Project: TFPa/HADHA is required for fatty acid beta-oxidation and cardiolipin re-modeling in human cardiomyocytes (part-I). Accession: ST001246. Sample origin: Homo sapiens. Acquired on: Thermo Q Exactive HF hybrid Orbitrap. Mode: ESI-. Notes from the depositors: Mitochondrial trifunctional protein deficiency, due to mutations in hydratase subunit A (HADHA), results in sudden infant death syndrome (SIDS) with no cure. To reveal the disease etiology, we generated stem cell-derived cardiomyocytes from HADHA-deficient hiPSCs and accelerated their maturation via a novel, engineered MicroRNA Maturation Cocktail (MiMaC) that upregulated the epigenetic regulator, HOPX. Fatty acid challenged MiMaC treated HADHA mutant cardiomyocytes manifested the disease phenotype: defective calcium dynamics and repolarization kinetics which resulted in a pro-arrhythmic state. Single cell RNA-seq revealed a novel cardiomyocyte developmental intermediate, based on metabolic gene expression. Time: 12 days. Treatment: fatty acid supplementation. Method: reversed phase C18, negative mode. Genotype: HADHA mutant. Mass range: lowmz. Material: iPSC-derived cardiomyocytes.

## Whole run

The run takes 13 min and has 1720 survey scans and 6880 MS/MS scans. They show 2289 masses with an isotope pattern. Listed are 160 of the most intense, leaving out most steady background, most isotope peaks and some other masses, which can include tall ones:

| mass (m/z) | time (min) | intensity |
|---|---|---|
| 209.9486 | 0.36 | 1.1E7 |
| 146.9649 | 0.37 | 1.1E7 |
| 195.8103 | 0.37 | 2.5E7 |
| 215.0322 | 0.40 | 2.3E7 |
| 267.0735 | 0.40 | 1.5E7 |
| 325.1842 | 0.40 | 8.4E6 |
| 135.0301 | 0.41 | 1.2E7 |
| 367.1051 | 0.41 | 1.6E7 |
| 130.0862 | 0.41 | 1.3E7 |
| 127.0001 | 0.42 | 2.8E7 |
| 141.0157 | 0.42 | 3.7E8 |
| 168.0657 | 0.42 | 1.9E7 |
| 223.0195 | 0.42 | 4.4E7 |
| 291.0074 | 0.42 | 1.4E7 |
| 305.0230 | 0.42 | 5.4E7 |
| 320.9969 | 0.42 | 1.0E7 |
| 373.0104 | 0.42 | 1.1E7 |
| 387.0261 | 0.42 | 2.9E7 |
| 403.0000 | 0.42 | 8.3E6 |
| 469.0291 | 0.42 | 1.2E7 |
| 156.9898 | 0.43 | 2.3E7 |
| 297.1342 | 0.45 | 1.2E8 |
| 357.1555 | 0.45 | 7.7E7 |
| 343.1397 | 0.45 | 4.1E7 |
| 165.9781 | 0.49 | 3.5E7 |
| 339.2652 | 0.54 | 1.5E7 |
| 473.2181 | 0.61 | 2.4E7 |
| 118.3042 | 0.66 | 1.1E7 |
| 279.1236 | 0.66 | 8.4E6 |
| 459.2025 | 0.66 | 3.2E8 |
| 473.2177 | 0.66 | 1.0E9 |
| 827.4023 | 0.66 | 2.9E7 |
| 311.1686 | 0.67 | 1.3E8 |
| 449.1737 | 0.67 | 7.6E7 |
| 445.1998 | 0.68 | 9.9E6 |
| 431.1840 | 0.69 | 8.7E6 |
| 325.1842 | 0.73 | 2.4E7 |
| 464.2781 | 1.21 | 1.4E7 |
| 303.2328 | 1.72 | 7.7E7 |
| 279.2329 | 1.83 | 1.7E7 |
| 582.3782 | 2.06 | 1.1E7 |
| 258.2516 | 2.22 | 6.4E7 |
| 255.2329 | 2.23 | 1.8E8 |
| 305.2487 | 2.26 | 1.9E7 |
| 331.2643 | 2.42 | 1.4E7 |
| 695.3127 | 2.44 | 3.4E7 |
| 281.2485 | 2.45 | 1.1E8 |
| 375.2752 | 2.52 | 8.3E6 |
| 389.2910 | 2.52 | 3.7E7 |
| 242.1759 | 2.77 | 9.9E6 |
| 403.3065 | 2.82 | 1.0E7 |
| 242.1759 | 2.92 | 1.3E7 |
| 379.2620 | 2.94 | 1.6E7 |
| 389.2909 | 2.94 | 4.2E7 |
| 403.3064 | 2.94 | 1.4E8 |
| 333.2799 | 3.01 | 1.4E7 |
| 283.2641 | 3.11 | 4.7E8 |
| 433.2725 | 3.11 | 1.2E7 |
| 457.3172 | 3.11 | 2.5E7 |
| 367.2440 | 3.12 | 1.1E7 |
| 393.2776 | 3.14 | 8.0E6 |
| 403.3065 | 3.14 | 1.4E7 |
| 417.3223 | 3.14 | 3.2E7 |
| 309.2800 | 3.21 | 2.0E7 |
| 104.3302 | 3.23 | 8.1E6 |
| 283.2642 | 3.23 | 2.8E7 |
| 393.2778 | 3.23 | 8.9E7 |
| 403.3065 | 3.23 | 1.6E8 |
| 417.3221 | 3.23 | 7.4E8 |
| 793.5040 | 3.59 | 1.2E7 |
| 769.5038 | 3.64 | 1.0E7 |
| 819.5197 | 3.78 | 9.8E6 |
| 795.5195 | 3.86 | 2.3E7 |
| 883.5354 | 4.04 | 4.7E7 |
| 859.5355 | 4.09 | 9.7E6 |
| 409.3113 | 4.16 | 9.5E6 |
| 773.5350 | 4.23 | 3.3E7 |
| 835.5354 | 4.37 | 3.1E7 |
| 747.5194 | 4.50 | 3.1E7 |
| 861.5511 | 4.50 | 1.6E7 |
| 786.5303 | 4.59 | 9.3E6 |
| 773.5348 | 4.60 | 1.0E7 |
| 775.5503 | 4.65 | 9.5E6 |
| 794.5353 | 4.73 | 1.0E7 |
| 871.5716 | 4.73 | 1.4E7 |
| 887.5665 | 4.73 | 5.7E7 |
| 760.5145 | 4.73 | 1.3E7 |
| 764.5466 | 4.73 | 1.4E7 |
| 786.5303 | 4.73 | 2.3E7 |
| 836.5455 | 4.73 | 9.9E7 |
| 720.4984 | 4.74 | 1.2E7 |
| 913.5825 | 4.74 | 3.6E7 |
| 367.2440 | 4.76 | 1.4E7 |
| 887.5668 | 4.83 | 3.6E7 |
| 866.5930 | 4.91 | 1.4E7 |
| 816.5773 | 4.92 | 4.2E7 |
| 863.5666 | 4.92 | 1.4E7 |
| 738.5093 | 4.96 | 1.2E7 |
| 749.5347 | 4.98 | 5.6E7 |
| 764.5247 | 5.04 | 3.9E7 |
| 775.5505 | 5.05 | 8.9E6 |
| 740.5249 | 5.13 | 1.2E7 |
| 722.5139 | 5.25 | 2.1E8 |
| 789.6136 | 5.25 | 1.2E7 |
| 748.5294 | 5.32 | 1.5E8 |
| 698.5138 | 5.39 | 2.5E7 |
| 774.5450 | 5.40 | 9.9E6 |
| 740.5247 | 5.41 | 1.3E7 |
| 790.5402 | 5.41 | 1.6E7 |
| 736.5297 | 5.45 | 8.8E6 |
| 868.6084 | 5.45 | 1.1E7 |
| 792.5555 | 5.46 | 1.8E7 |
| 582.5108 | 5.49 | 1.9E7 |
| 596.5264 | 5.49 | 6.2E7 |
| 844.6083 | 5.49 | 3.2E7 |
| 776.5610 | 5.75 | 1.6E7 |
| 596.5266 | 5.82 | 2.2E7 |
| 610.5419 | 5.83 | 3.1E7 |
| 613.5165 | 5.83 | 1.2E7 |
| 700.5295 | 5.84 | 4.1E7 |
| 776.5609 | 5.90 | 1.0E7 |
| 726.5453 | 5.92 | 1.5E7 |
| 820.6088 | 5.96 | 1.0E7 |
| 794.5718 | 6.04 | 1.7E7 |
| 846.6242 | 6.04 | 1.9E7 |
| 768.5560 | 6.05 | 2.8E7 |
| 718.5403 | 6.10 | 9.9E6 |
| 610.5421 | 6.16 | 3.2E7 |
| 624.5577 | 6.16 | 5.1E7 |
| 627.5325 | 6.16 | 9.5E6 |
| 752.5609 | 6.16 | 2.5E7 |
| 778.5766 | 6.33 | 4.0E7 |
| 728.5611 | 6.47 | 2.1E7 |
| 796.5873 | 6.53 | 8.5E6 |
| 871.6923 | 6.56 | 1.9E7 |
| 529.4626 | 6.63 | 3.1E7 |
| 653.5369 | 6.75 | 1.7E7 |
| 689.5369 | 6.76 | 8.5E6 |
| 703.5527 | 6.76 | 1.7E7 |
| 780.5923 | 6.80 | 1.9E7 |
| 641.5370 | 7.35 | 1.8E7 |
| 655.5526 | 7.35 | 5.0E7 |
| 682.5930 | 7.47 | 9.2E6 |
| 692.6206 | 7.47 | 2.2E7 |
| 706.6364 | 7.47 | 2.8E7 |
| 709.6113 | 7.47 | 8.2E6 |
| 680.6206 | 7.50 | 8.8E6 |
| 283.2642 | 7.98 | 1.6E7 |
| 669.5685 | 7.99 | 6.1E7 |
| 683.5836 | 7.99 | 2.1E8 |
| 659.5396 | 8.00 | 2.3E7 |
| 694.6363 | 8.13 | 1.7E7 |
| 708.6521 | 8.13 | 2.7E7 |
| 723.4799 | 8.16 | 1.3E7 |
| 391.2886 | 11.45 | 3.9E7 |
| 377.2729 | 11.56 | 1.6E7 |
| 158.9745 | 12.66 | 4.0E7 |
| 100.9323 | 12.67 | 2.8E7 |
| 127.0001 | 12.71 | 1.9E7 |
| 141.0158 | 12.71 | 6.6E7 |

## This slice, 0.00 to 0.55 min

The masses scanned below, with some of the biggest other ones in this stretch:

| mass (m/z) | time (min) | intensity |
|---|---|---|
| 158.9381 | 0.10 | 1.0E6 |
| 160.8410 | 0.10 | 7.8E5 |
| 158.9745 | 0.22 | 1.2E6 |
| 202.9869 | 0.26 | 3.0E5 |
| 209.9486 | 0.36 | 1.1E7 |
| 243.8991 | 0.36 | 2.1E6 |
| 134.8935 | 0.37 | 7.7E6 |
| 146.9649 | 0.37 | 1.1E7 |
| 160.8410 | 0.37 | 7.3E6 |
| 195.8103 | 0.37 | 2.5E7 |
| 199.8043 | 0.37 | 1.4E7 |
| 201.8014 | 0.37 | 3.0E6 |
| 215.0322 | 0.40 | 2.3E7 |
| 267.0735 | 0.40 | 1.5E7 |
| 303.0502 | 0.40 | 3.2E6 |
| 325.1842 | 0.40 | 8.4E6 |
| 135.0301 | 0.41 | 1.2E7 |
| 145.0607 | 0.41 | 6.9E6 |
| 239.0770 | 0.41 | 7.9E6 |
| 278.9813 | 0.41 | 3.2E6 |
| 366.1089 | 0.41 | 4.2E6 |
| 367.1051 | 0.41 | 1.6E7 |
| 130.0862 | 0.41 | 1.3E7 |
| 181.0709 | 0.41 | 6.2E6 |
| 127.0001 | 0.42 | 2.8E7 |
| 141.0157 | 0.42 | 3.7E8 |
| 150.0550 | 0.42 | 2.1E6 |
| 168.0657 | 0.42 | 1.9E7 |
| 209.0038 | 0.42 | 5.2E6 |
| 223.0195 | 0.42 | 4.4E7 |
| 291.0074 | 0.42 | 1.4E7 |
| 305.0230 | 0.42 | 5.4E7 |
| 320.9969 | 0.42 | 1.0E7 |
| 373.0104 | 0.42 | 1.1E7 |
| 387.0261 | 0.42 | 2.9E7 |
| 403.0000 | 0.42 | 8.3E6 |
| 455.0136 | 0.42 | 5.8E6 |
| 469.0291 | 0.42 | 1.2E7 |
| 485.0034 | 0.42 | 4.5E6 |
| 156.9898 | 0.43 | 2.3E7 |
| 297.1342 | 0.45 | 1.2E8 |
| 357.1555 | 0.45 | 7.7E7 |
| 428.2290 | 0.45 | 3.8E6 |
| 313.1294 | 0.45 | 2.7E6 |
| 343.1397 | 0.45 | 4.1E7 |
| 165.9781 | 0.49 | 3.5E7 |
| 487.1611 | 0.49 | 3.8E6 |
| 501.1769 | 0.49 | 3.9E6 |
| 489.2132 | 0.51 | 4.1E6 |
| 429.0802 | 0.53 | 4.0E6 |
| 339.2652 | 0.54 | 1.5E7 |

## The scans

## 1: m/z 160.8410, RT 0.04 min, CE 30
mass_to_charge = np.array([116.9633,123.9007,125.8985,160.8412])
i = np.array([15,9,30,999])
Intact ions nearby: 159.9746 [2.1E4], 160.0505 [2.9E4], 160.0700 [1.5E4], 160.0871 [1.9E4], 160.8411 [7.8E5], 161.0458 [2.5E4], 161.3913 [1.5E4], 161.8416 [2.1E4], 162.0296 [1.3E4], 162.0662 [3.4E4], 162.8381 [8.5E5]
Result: Reads as inorganic or metal-containing ion.

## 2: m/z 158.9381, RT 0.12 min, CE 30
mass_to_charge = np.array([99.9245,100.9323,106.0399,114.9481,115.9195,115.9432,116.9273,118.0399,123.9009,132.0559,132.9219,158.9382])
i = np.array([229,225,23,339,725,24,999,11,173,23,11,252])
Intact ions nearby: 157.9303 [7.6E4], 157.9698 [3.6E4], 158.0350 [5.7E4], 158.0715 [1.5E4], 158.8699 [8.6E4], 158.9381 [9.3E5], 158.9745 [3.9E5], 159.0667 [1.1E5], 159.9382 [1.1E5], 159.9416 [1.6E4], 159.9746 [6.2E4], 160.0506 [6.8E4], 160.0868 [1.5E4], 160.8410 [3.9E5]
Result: Reads as inorganic or metal-containing ion.

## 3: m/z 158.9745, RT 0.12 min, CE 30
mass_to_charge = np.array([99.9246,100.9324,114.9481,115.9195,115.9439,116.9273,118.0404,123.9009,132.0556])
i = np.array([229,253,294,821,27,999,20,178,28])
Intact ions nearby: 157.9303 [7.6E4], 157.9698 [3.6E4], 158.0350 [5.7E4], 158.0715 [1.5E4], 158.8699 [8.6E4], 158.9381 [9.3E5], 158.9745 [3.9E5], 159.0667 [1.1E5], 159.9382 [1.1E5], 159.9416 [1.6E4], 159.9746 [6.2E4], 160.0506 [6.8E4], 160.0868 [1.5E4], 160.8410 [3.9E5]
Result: Reads as inorganic or metal-containing ion. The spectrum may be mixed.

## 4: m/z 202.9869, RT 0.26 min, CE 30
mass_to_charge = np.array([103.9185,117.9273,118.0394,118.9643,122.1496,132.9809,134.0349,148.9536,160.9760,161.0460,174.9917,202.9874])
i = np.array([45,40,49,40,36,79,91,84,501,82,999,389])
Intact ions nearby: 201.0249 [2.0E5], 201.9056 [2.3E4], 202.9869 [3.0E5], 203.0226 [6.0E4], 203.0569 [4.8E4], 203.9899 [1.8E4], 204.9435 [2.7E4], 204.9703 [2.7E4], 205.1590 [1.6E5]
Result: Mass differences fit CO to 174.9917, C2H2O to 160.9760. Candidate ion formulas, none certain: C6H4ClN2O4- 0.36. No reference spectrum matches.

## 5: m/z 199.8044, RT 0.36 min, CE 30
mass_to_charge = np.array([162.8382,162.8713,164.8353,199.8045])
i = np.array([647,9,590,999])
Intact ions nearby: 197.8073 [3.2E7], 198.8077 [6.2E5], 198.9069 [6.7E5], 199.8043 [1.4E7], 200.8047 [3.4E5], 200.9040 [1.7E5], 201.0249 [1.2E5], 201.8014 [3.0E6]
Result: Reads as inorganic or metal-containing ion. This scan alone may not settle the call.

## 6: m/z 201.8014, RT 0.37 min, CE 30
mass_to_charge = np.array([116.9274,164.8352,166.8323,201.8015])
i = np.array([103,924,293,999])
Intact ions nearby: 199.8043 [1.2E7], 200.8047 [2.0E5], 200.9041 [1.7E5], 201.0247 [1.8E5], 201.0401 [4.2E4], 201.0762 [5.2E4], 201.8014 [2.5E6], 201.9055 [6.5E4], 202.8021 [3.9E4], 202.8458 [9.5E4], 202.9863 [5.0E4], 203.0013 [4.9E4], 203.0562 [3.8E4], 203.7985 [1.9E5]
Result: Reads as inorganic or metal-containing ion.

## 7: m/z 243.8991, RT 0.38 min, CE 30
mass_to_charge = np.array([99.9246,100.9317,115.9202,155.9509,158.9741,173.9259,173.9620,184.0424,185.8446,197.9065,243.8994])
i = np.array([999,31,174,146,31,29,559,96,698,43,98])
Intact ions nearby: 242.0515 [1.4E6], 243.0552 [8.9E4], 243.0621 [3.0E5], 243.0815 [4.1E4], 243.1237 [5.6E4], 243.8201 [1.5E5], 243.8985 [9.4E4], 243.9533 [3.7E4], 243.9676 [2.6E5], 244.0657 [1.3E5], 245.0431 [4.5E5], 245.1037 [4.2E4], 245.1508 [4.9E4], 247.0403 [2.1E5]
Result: Reads as inorganic or metal-containing ion. The spectrum may be mixed.

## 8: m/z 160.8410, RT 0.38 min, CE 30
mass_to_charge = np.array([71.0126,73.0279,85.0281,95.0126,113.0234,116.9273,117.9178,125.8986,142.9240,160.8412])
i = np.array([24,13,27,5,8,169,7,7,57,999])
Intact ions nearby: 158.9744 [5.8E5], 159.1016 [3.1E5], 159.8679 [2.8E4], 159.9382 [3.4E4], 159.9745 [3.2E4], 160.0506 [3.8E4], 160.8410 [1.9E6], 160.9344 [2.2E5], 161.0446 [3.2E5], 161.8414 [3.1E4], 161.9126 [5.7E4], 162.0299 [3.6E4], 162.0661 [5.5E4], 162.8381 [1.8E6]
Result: Reads as inorganic or metal-containing ion. This scan alone may not settle the call.

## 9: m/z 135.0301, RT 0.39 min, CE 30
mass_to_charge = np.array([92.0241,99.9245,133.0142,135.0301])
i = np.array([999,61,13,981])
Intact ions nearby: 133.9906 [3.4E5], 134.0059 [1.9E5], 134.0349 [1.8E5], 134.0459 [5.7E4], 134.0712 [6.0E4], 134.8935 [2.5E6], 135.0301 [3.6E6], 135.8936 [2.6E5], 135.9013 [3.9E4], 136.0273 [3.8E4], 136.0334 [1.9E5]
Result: Best ion formula, uncertain: C4H7O5-. This scan alone may not settle the call.

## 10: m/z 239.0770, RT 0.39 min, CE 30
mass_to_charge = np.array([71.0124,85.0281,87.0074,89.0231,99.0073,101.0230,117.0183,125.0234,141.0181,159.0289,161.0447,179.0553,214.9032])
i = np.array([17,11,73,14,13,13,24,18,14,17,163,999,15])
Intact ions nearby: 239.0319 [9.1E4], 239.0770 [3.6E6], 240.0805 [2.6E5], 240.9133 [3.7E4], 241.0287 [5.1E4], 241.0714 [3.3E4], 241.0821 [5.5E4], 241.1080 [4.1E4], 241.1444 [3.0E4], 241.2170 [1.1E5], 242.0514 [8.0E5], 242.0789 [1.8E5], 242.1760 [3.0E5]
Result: [M+CH3COO]- of C6H12O6; probably myo-Inositol, OC1C(O)C(O)C(O)C(O)C1O or a near isomer. Class: Organooxygen compounds.
Peaks:
- 161.0447 C6H9O5- loss of C2H6O3
- 179.0553 C6H11O6- loss of C2H4O2

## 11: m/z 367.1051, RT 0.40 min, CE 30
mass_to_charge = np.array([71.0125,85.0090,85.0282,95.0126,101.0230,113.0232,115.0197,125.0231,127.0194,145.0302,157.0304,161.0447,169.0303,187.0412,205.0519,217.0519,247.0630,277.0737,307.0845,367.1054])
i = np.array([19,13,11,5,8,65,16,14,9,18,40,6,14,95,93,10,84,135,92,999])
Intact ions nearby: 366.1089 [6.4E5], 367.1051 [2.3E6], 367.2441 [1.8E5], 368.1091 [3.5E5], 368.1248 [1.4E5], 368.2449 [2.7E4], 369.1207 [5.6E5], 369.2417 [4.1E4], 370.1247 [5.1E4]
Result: Mass differences fit C2H4O2 to 307.0845, C6H10O5 to 205.0519, C6H12O6 to 187.0412. No formula scored well. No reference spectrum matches.

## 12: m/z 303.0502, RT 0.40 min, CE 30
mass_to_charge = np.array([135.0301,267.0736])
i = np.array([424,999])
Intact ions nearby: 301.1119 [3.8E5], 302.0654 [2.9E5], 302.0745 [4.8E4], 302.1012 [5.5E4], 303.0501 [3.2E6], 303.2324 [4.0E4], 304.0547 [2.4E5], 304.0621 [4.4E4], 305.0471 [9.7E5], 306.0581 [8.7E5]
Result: [M+Cl]- of C10H12N4O5; a weak lead is Inosine, O=c1nc[nH]c2c1ncn2C1OC(CO)C(O)C1O or something close to it.
Chance of each structure for C10H12N4O5 [M+Cl]-:
- Inosine, O=c1nc[nH]c2c1ncn2C1OC(CO)C(O)C1O 0.48
- Allopurinol riboside, OCC1OC(n2ncc3c(O)ncnc32)C(O)C1O 0.07
- O=c1ncn(C2OC(CO)C(O)C2O)c2nc[nH]c12 0.05
- O=c1[nH]cnc2ncn(C3OC(CO)C(O)C3O)c12 0.03
- none of these 0.37
Peaks:
- 135.0301 C4H7O5-
- 267.0736 C10H11N4O5- loss of HCl

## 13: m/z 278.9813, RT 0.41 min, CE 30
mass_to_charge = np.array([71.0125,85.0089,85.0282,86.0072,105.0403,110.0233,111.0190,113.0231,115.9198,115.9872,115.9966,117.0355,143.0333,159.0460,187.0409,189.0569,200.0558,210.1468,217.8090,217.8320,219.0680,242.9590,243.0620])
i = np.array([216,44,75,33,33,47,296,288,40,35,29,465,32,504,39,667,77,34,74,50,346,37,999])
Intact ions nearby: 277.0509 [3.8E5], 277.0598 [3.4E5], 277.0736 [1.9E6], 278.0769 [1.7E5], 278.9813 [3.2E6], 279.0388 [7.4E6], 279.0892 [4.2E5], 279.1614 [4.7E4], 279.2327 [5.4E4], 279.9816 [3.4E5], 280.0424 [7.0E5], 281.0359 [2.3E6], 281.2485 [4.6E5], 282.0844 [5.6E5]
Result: Reads as inorganic or metal-containing ion. This scan alone may not settle the call. The spectrum may be mixed.

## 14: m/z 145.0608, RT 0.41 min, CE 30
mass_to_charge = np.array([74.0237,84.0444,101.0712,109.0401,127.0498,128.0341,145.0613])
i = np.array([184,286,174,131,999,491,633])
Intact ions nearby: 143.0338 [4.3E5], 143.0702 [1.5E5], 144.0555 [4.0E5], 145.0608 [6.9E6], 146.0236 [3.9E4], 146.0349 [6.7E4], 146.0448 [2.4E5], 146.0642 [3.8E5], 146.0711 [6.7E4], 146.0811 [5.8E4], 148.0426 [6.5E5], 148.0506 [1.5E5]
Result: Mass differences fit NH3 to 128.0341, H2O to 127.0498, 2 H2O to 109.0401, CO2 to 101.0712. No formula scored well. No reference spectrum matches.

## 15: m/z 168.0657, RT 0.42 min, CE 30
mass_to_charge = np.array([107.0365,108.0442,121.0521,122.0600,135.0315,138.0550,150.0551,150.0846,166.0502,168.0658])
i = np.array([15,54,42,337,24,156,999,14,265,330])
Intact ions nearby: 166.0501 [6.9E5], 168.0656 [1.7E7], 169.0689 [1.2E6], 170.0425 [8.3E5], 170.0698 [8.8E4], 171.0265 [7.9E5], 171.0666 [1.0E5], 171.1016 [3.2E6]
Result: Mass differences fit H2O to 150.0551, CH2O to 138.0550, CH2O2 to 122.0600. No formula scored well. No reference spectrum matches.

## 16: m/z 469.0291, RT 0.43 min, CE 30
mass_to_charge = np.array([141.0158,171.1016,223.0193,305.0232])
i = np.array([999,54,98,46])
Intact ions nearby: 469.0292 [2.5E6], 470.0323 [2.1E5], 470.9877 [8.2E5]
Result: Likely salt cluster ion: C12H18O12Na5-.

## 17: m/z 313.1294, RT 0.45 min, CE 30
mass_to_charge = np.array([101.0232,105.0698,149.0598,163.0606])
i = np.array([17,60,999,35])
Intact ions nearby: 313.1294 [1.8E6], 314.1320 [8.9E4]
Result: Best ion formula, uncertain: C15H21O7-.
Peaks:
- 149.0598 C9H9O2-

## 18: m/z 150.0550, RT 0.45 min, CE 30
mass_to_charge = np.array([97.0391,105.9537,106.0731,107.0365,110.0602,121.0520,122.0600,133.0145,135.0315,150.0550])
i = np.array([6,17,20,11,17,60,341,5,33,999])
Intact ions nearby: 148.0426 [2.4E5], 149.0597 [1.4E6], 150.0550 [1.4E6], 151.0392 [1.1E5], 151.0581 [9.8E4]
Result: Mass differences fit CO to 122.0600. No formula scored well. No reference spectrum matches.

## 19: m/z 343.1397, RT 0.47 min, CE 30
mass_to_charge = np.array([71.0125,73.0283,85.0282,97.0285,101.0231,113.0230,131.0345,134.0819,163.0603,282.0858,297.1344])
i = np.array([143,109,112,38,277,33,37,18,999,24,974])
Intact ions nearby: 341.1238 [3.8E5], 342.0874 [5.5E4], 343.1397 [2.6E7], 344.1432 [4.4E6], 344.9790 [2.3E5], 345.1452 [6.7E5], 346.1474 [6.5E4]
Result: Composition C16H23O8-; not identified further. Another ion of the same compound would help confirm this.
Peaks:
- 163.0603 C6H11O5-
- 297.1344 C15H21O6- loss of CH2O2

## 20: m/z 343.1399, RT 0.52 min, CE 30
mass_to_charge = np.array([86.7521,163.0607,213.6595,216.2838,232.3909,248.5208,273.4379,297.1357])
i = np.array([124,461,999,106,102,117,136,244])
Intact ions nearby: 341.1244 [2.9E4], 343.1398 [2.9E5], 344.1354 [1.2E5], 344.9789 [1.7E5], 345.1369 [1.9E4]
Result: Composition C16H23O8-; not identified further. Another ion of the same compound would help confirm this. Some main peaks are unassigned, so the spectrum may be mixed.

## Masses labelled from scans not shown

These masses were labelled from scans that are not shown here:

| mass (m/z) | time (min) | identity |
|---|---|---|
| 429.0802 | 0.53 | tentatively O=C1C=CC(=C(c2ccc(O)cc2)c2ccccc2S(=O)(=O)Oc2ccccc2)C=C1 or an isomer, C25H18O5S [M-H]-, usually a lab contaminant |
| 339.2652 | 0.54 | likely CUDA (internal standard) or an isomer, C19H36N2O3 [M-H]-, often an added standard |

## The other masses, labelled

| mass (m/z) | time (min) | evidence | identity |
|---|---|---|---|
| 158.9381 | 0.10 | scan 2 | probably an inorganic or metal-containing ion |
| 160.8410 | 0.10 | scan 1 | probably an inorganic or metal-containing ion |
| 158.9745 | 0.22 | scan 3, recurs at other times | probably an inorganic or metal-containing ion (perhaps background, or a peak's tail) |
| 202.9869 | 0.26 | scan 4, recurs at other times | unknown (perhaps background, or a peak's tail) |
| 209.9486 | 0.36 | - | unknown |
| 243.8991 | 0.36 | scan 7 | probably an inorganic or metal-containing ion |
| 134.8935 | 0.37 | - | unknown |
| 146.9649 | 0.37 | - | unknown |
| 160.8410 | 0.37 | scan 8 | probably an inorganic or metal-containing ion |
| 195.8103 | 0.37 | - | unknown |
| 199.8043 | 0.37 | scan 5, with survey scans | probably an isotope peak of 197.8073 |
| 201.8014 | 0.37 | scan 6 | probably an inorganic or metal-containing ion |
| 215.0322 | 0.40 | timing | probably [M+Cl]- of the molecule that gives 239.0770 (likely myo-Inositol or an isomer) |
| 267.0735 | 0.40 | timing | probably [M-H]- of the molecule that gives 303.0502 (tentatively Inosine or an isomer) |
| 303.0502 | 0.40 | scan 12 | tentatively Inosine or an isomer, C10H12N4O5 [M+Cl]- |
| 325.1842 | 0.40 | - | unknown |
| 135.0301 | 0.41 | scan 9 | tentatively C4H7O5- |
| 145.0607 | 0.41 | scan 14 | unknown |
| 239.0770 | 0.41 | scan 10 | likely myo-Inositol or an isomer, C6H12O6 [M+CH3COO]- |
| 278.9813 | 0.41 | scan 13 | probably an inorganic or metal-containing ion |
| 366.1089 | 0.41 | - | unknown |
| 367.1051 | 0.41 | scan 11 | unknown |
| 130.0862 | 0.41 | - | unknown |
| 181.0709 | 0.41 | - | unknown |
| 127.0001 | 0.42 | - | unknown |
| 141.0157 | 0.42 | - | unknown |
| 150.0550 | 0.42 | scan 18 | unknown |
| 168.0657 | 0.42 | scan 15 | unknown |
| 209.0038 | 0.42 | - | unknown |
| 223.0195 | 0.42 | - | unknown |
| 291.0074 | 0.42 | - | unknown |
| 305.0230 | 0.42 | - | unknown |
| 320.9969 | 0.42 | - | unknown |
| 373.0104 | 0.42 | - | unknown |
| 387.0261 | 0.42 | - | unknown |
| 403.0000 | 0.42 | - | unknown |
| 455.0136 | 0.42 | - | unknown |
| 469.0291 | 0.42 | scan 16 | probably a salt cluster ion |
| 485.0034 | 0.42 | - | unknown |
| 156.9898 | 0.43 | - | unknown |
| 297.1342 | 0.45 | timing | probably [M-H]- of the molecule that gives 343.1397 (C15H22O6) |
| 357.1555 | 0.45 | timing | probably [M+CH3COO]- of the molecule that gives 343.1397 (C15H22O6) |
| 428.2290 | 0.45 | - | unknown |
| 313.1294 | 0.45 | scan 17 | tentatively C15H21O7- |
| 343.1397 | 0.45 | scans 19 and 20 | probably C16H23O8-, which with 297.1342 and 357.1555 fits [M+HCOO]- of C15H22O6 |
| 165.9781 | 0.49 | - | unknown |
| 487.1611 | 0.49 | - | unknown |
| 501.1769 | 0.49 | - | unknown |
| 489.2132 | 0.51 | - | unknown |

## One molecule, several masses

- At 0.40 min, 2 masses probably come from one molecule, tentatively Inosine or an isomer (C10H12N4O5): 303.0502 [M+Cl]- and 267.0735 [M-H]-.
- At 0.41 min, 2 masses probably come from one molecule, likely myo-Inositol or an isomer (C6H12O6): 239.0770 [M+CH3COO]- and 215.0322 [M+Cl]-.
- At 0.45 min, 3 masses probably come from one molecule, C15H22O6: 343.1397 [M+HCOO]-, 297.1342 [M-H]- and 357.1555 [M+CH3COO]-.